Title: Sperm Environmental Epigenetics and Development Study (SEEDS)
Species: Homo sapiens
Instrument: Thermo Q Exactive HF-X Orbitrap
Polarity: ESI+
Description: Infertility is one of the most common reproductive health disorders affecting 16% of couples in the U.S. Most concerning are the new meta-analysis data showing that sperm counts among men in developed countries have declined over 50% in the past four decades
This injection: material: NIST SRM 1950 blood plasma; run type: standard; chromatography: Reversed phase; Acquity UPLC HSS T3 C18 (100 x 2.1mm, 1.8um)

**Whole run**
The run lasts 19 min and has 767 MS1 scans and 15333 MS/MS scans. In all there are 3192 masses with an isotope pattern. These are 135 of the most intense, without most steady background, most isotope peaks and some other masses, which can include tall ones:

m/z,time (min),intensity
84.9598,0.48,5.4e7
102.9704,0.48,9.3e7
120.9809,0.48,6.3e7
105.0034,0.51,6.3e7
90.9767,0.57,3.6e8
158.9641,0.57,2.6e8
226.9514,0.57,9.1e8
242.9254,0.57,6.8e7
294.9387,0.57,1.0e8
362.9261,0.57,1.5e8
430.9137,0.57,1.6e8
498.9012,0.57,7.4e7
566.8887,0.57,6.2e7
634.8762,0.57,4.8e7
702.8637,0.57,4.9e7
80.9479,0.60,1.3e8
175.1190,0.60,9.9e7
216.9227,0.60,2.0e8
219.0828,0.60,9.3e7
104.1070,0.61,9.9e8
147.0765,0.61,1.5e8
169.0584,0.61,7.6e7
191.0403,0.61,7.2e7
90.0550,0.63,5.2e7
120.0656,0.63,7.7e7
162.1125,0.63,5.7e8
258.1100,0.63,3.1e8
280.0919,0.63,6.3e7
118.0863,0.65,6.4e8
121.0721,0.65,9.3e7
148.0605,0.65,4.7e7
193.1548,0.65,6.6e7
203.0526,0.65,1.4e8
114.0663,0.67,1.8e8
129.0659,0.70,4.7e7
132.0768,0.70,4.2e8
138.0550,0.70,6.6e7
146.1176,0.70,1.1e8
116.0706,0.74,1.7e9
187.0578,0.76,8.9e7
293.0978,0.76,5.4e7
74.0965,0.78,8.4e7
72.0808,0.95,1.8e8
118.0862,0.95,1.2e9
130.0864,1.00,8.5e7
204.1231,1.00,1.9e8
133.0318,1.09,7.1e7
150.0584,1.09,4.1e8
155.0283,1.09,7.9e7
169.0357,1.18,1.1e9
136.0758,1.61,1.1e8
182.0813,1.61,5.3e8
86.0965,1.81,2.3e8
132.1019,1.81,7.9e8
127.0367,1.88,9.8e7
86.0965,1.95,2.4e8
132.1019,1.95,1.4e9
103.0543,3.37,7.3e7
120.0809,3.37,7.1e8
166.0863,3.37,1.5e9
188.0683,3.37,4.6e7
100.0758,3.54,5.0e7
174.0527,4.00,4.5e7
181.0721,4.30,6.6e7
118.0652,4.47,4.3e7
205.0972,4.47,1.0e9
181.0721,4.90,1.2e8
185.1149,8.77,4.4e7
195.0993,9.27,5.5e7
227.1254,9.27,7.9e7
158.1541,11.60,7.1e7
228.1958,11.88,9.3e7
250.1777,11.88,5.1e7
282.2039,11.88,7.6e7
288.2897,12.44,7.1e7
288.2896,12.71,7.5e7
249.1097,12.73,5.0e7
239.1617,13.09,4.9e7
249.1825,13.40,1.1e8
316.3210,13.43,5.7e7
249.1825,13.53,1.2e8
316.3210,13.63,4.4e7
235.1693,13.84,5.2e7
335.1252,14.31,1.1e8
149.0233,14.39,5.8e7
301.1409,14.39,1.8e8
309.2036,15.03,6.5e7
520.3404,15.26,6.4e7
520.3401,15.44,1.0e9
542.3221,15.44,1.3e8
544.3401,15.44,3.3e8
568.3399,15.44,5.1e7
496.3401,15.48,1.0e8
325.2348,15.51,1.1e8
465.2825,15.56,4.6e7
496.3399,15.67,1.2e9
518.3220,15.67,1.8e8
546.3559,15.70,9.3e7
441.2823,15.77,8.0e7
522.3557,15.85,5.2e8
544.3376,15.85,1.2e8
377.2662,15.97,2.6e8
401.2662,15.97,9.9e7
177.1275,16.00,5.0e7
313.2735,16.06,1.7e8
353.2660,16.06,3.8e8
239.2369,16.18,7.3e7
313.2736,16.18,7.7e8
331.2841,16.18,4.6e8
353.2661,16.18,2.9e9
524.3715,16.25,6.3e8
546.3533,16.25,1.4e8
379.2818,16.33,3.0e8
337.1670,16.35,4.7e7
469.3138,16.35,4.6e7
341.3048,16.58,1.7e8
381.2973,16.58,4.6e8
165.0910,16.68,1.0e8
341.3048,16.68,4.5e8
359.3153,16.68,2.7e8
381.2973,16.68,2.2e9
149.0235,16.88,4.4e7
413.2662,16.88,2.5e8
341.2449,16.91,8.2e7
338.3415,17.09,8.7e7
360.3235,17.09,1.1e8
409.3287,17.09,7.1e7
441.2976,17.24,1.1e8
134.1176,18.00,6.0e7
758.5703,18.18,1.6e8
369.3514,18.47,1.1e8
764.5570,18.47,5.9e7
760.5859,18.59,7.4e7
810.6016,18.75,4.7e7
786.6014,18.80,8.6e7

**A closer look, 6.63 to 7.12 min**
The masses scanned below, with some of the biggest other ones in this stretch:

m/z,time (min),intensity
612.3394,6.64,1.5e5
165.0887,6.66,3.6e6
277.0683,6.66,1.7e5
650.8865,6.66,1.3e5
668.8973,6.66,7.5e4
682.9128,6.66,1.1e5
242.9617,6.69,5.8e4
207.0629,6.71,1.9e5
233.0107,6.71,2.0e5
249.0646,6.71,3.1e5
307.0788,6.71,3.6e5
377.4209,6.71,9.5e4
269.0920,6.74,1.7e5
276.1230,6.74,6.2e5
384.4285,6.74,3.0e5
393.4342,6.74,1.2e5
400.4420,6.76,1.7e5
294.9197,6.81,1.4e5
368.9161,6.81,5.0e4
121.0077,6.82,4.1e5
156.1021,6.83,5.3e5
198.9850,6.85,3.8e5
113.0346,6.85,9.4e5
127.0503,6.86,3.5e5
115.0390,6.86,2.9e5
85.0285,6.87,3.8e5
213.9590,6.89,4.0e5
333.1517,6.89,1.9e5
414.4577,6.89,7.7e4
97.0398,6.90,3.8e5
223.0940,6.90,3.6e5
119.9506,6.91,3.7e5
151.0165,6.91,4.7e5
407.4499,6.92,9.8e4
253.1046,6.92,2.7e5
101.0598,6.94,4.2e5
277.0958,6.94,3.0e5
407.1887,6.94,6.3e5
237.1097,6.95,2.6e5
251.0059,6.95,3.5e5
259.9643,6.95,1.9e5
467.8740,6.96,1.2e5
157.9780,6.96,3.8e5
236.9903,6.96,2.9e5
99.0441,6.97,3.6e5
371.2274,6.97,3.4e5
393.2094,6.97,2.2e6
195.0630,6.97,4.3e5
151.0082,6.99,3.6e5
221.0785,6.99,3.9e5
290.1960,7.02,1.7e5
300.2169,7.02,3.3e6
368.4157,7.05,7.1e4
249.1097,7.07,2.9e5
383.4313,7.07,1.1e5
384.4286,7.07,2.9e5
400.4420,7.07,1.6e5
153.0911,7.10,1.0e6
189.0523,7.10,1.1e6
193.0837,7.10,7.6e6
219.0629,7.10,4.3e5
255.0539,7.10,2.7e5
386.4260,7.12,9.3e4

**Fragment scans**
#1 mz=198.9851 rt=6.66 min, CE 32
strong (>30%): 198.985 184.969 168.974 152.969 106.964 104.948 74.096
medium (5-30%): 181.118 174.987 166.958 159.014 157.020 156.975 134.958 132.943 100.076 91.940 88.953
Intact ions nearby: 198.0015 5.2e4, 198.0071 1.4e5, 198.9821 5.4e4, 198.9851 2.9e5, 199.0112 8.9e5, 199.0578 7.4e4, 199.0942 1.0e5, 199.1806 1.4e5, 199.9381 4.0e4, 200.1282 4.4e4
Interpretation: Reads as inorganic or metal-containing ion. Estimated probability 0.80. The spectrum may be mixed.

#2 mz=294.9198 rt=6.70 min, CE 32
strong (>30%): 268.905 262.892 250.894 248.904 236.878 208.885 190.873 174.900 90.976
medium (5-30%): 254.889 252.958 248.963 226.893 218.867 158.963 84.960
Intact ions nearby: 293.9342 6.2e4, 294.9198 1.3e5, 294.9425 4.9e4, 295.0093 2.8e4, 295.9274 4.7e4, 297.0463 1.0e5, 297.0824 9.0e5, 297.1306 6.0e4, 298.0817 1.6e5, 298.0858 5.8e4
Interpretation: Reads as inorganic or metal-containing ion. Estimated probability 0.80.

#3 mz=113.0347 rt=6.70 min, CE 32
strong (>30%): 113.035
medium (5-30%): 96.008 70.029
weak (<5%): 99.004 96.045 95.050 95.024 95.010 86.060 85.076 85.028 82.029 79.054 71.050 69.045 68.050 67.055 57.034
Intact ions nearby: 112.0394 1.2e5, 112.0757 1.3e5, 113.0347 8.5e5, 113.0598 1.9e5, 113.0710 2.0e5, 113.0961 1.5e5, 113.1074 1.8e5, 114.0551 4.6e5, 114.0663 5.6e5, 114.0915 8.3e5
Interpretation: Tentatively Uracil, O=c1cc[nH]c(=O)[nH]1 (C4H4N2O2, [M+H]+). Estimated probability 0.66. The spectrum may be mixed.
Candidates for C4H4N2O2 [M+H]+, with the chance of each:
- Uracil, O=c1cc[nH]c(=O)[nH]1 (0.66)
- not listed (0.34)
Peak formulas, by exact mass:
- 113.035 C4H5N2O2+ precursor
- 96.008 C4H2NO2+
- 95.024 C4H3N2O+
- 70.029 C3H4NO+
- 69.045 C3H5N2+
- 57.034 C3H5O+

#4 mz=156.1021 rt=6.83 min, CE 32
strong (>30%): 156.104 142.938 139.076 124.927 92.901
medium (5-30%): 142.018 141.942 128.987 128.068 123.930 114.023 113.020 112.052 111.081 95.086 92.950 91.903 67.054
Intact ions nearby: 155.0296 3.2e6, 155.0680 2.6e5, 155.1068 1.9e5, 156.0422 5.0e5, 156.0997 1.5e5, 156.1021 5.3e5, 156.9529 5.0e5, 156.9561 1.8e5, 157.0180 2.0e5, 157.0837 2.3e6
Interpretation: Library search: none. No formula scored well. Losses from the precursor: NH3 to 139.076. By mass alone: 139.076 C8H11O2+, 111.081 C7H11O+, 95.086 C7H11+, 67.054 C5H7+. The spectrum may be mixed.

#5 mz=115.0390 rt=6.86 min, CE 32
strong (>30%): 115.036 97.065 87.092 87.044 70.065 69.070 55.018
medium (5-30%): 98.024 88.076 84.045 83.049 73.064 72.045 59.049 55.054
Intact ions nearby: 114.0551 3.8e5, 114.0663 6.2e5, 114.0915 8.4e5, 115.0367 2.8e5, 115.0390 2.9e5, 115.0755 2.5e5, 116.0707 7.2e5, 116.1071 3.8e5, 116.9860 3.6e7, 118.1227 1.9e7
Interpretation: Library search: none. No formula scored well. Losses from the precursor: CO to 87.044, C2H4O2 to 55.018. By mass alone: 87.044 C4H7O2+, 83.049 C5H7O+, 59.049 C3H7O+, 55.054 C4H7+, 55.018 C3H3O+. The spectrum may be mixed.

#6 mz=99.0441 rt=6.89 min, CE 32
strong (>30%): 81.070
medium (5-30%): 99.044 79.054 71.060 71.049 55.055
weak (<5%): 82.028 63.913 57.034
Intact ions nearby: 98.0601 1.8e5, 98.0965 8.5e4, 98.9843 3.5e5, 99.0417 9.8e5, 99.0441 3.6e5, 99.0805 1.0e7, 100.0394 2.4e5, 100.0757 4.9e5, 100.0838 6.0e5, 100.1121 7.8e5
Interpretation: Best ion formula, uncertain: C5H7O2+. This scan alone may not settle the call. The spectrum may be mixed.

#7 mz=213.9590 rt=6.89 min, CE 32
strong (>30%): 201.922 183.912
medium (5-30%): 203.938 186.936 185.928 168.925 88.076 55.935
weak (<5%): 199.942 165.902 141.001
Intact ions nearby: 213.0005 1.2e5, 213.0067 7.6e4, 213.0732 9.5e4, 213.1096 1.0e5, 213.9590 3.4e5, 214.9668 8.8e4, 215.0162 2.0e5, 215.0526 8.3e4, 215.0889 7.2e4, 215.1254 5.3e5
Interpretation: Reads as inorganic or metal-containing ion. Estimated probability 0.80.

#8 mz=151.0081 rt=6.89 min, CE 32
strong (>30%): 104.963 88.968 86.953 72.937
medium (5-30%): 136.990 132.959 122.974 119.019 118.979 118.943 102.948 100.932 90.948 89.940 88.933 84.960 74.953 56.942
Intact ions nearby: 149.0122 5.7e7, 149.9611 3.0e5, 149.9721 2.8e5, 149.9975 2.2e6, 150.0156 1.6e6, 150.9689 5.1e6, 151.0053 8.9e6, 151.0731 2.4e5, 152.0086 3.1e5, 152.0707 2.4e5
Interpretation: Reads as inorganic or metal-containing ion. Estimated probability 0.80.

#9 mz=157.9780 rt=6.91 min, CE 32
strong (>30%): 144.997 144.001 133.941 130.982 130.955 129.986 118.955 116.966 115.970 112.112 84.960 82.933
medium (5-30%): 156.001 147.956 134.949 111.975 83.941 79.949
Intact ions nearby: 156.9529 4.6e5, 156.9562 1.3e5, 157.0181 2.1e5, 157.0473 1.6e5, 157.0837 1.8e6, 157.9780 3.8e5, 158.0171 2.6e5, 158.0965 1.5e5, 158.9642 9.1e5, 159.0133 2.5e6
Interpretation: Reads as inorganic or metal-containing ion. Estimated probability 0.80. The spectrum may be mixed.

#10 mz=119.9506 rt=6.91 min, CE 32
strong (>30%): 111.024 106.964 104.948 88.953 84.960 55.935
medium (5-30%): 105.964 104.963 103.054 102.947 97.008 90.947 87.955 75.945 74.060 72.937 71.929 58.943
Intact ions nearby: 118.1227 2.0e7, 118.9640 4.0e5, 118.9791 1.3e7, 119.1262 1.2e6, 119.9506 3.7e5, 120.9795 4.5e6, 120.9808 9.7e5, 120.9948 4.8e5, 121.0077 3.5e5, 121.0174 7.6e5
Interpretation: Reads as inorganic or metal-containing ion. Estimated probability 0.80. The spectrum may be mixed.

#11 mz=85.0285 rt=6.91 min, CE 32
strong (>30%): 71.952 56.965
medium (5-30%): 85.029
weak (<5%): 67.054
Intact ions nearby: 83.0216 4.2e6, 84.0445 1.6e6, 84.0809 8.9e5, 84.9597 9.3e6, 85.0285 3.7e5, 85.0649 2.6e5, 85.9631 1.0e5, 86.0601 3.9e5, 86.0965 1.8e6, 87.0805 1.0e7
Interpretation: Composition C4H5O2+; not identified further. This ion alone may not settle the call. The spectrum may be mixed.

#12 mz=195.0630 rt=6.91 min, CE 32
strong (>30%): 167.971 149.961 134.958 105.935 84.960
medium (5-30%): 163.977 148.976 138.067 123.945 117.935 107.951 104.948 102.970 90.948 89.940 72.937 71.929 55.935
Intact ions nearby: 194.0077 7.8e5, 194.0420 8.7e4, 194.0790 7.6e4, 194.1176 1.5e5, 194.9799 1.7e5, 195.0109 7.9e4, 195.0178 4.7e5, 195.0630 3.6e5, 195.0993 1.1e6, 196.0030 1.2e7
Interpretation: Reads as inorganic or metal-containing ion. Estimated probability 0.80. The spectrum may be mixed.

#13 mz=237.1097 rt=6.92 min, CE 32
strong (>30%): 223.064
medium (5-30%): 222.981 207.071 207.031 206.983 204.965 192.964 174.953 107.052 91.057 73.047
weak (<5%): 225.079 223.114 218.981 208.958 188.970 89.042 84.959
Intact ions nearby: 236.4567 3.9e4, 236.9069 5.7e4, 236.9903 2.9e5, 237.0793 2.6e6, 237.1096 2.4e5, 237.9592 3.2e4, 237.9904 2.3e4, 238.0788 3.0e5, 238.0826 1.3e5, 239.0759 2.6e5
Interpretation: Reads as siloxane background ion. Estimated probability 0.95. The spectrum may be mixed.

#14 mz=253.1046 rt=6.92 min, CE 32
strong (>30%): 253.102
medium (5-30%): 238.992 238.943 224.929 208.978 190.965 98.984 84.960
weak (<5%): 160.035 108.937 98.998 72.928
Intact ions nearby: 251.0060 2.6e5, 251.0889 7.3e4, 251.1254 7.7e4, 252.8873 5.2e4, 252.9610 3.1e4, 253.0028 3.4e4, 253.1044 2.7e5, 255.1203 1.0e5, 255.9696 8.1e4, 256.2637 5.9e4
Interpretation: Reads as inorganic or metal-containing ion. Estimated probability 0.80.

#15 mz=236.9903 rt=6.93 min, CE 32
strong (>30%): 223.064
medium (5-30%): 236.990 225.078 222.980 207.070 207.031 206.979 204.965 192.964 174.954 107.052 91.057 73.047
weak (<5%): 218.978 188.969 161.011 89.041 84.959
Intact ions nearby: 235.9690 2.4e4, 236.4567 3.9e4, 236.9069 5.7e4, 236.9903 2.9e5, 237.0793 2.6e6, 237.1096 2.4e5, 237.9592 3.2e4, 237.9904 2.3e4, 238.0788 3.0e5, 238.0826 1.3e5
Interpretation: Reads as siloxane background ion. Estimated probability 0.95. The spectrum may be mixed.

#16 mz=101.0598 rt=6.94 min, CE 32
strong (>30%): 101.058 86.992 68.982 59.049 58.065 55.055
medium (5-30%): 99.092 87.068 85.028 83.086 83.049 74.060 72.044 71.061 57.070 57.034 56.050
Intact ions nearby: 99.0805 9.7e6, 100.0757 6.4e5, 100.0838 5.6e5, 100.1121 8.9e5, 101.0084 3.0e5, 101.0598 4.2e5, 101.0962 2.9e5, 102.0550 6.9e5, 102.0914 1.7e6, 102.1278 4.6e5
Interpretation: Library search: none. No formula scored well. Losses from the precursor: C2H2O to 59.049, CH2O2 to 55.055. By mass alone: 85.028 C4H5O2+, 83.049 C5H7O+, 72.044 C3H6NO+, 59.049 C3H7O+, 57.070 C4H9+, 57.034 C3H5O+, 55.055 C4H7+. The spectrum may be mixed.

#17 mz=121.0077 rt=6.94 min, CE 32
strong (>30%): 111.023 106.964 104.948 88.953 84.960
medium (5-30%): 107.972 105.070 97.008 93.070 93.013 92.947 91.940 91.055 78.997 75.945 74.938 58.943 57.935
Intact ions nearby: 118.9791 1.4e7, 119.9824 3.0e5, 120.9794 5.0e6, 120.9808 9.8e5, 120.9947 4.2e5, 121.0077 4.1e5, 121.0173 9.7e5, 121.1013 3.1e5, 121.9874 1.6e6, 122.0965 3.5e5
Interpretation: Reads as inorganic or metal-containing ion. Estimated probability 0.80. The spectrum may be mixed.

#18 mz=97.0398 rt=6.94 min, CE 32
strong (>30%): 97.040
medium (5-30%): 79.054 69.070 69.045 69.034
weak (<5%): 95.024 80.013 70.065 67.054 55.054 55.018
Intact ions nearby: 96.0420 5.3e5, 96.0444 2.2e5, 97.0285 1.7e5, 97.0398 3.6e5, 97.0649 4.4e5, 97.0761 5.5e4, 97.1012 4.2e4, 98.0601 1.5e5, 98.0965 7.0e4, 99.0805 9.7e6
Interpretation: Ion C4H5N2O+, likely [M+H]+ of C4H4N2O; structure open. The spectrum may be mixed.

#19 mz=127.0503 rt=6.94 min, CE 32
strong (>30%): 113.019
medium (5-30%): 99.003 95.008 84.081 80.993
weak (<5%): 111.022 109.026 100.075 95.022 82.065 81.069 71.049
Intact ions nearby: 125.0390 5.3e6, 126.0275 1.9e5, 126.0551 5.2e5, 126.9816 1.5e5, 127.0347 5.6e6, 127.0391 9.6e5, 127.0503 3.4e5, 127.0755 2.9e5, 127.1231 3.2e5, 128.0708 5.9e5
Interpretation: Best ion formula, uncertain: C5H7N2O2+. The call may need more than this one scan. Some main peaks are unassigned, so the spectrum may be mixed. The spectrum may be mixed.

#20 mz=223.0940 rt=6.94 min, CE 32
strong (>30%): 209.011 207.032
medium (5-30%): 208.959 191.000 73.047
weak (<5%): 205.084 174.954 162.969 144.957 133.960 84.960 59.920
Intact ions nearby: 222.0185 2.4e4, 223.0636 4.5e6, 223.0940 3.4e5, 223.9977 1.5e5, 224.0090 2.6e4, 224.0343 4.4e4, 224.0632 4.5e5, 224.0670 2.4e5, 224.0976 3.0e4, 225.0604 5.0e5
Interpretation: Reads as siloxane background ion. Estimated probability 0.95. The spectrum may be mixed.

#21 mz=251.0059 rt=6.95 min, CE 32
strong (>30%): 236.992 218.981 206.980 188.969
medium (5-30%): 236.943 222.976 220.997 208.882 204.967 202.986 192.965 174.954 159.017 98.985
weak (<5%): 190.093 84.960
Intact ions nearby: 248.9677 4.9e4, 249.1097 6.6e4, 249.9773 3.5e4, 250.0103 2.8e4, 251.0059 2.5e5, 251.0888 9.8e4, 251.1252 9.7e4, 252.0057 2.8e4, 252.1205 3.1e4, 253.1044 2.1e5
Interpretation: Reads as inorganic or metal-containing ion. Estimated probability 0.80.

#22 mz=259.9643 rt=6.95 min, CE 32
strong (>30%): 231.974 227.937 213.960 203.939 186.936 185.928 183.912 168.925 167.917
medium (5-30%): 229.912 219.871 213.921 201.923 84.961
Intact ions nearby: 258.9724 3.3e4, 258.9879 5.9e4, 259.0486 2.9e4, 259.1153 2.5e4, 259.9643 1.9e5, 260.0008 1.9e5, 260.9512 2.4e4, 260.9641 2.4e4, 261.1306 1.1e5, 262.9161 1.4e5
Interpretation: Reads as inorganic or metal-containing ion. Estimated probability 0.80. The spectrum may be mixed.

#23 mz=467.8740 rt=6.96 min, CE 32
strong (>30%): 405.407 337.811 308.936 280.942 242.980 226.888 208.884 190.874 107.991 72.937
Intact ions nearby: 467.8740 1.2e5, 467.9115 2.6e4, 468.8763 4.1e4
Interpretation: Reads as inorganic or metal-containing ion. Estimated probability 0.80.

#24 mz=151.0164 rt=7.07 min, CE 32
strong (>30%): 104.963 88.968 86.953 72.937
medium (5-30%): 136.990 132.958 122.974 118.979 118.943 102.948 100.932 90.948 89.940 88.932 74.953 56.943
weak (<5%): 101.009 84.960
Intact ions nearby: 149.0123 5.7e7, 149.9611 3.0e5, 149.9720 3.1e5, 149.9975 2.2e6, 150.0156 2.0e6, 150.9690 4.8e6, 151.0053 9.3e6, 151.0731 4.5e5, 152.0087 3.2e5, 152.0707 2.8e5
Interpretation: Reads as inorganic or metal-containing ion. Estimated probability 0.80. The spectrum may be mixed.

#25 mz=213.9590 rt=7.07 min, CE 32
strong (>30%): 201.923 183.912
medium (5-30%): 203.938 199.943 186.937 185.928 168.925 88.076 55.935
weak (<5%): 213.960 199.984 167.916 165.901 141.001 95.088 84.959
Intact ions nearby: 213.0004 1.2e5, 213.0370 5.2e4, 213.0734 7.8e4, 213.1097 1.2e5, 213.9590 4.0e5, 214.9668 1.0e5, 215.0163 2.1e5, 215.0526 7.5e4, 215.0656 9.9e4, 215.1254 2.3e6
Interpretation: Reads as inorganic or metal-containing ion. Estimated probability 0.80.

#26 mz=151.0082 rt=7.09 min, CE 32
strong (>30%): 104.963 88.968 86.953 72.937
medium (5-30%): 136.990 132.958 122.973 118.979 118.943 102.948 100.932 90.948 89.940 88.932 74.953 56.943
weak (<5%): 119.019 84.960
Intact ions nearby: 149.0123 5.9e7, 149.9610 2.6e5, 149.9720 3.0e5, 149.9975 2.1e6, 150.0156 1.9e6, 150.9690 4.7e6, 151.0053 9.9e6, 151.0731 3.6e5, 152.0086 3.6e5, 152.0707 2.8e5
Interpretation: Reads as inorganic or metal-containing ion. Estimated probability 0.80.

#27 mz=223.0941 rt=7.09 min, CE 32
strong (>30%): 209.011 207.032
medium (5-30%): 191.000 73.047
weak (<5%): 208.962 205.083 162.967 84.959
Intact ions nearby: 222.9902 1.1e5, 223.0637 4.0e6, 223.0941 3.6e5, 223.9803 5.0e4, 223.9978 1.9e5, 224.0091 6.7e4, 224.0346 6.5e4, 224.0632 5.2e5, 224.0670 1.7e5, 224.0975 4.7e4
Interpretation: Reads as siloxane background ion. Estimated probability 0.95. The spectrum may be mixed.

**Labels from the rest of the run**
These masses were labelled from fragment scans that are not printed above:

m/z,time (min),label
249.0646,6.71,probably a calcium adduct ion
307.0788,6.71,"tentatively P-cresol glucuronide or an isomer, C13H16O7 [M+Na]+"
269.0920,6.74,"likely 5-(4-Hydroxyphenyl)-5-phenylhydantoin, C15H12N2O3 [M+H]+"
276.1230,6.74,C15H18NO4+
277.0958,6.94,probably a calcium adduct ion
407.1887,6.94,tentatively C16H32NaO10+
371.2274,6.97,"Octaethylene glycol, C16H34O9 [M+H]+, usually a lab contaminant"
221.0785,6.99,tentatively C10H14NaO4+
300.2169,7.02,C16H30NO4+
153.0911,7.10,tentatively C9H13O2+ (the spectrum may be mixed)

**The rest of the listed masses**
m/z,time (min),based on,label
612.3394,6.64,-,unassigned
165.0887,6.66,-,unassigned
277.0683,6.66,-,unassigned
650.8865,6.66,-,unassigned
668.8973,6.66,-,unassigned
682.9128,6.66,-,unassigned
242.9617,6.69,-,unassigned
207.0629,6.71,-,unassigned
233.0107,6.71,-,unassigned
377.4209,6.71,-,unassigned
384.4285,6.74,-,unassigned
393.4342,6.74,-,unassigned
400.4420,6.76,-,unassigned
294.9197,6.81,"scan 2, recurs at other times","probably an inorganic or metal-containing ion (perhaps background, or a peak's tail)"
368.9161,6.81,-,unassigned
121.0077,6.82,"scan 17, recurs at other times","probably an inorganic or metal-containing ion (perhaps background, or a peak's tail)"
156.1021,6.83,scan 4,unassigned
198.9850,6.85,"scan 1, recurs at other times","probably an inorganic or metal-containing ion (perhaps background, or a peak's tail)"
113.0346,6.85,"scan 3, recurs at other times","tentatively Uracil, C4H4N2O2 [M+H]+ (the spectrum may be mixed) (perhaps background, or a peak's tail)"
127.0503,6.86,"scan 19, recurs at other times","tentatively C5H7N2O2+ (the spectrum may be mixed) (perhaps background, or a peak's tail)"
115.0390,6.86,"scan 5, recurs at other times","unassigned (perhaps background, or a peak's tail)"
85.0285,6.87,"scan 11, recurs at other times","probably C4H5O2+ (the spectrum may be mixed) (perhaps background, or a peak's tail)"
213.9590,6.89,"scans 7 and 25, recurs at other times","probably an inorganic or metal-containing ion (perhaps background, or a peak's tail)"
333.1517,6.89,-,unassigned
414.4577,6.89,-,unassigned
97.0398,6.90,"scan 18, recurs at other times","probably C4H4N2O [M+H]+ (the spectrum may be mixed) (perhaps background, or a peak's tail)"
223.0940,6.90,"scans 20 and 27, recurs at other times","probably a siloxane background ion (perhaps background, or a peak's tail)"
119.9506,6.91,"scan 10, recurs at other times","probably an inorganic or metal-containing ion (perhaps background, or a peak's tail)"
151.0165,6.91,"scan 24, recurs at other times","probably an inorganic or metal-containing ion (perhaps background, or a peak's tail)"
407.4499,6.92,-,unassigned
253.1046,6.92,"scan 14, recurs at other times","probably an inorganic or metal-containing ion (perhaps background, or a peak's tail)"
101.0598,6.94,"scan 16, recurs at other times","unassigned (perhaps background, or a peak's tail)"
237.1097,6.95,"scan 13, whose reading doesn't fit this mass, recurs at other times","unassigned (perhaps background, or a peak's tail)"
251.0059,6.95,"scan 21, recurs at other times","probably an inorganic or metal-containing ion (perhaps background, or a peak's tail)"
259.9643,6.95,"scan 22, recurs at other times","probably an inorganic or metal-containing ion (perhaps background, or a peak's tail)"
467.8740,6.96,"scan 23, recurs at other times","probably an inorganic or metal-containing ion (perhaps background, or a peak's tail)"
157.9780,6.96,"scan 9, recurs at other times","probably an inorganic or metal-containing ion (perhaps background, or a peak's tail)"
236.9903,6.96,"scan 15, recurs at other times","probably a siloxane background ion (perhaps background, or a peak's tail)"
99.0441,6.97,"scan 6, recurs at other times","tentatively C5H7O2+ (the spectrum may be mixed) (perhaps background, or a peak's tail)"
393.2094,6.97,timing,"probably [M+Na]+ of the molecule that gives 371.2274 (Octaethylene glycol), usually a lab contaminant"
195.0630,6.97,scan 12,probably an inorganic or metal-containing ion
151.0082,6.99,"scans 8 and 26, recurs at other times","probably an inorganic or metal-containing ion (perhaps background, or a peak's tail)"
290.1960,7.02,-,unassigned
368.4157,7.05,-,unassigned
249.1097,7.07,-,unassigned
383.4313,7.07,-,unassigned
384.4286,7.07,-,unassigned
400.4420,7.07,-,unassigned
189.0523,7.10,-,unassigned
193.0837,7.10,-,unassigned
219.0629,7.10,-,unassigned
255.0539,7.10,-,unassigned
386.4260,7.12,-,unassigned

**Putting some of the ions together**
- At 6.97 min, 2 masses probably come from one molecule, Octaethylene glycol (C16H34O9), usually a lab contaminant: 371.2274 [M+H]+ and 393.2094 [M+Na]+.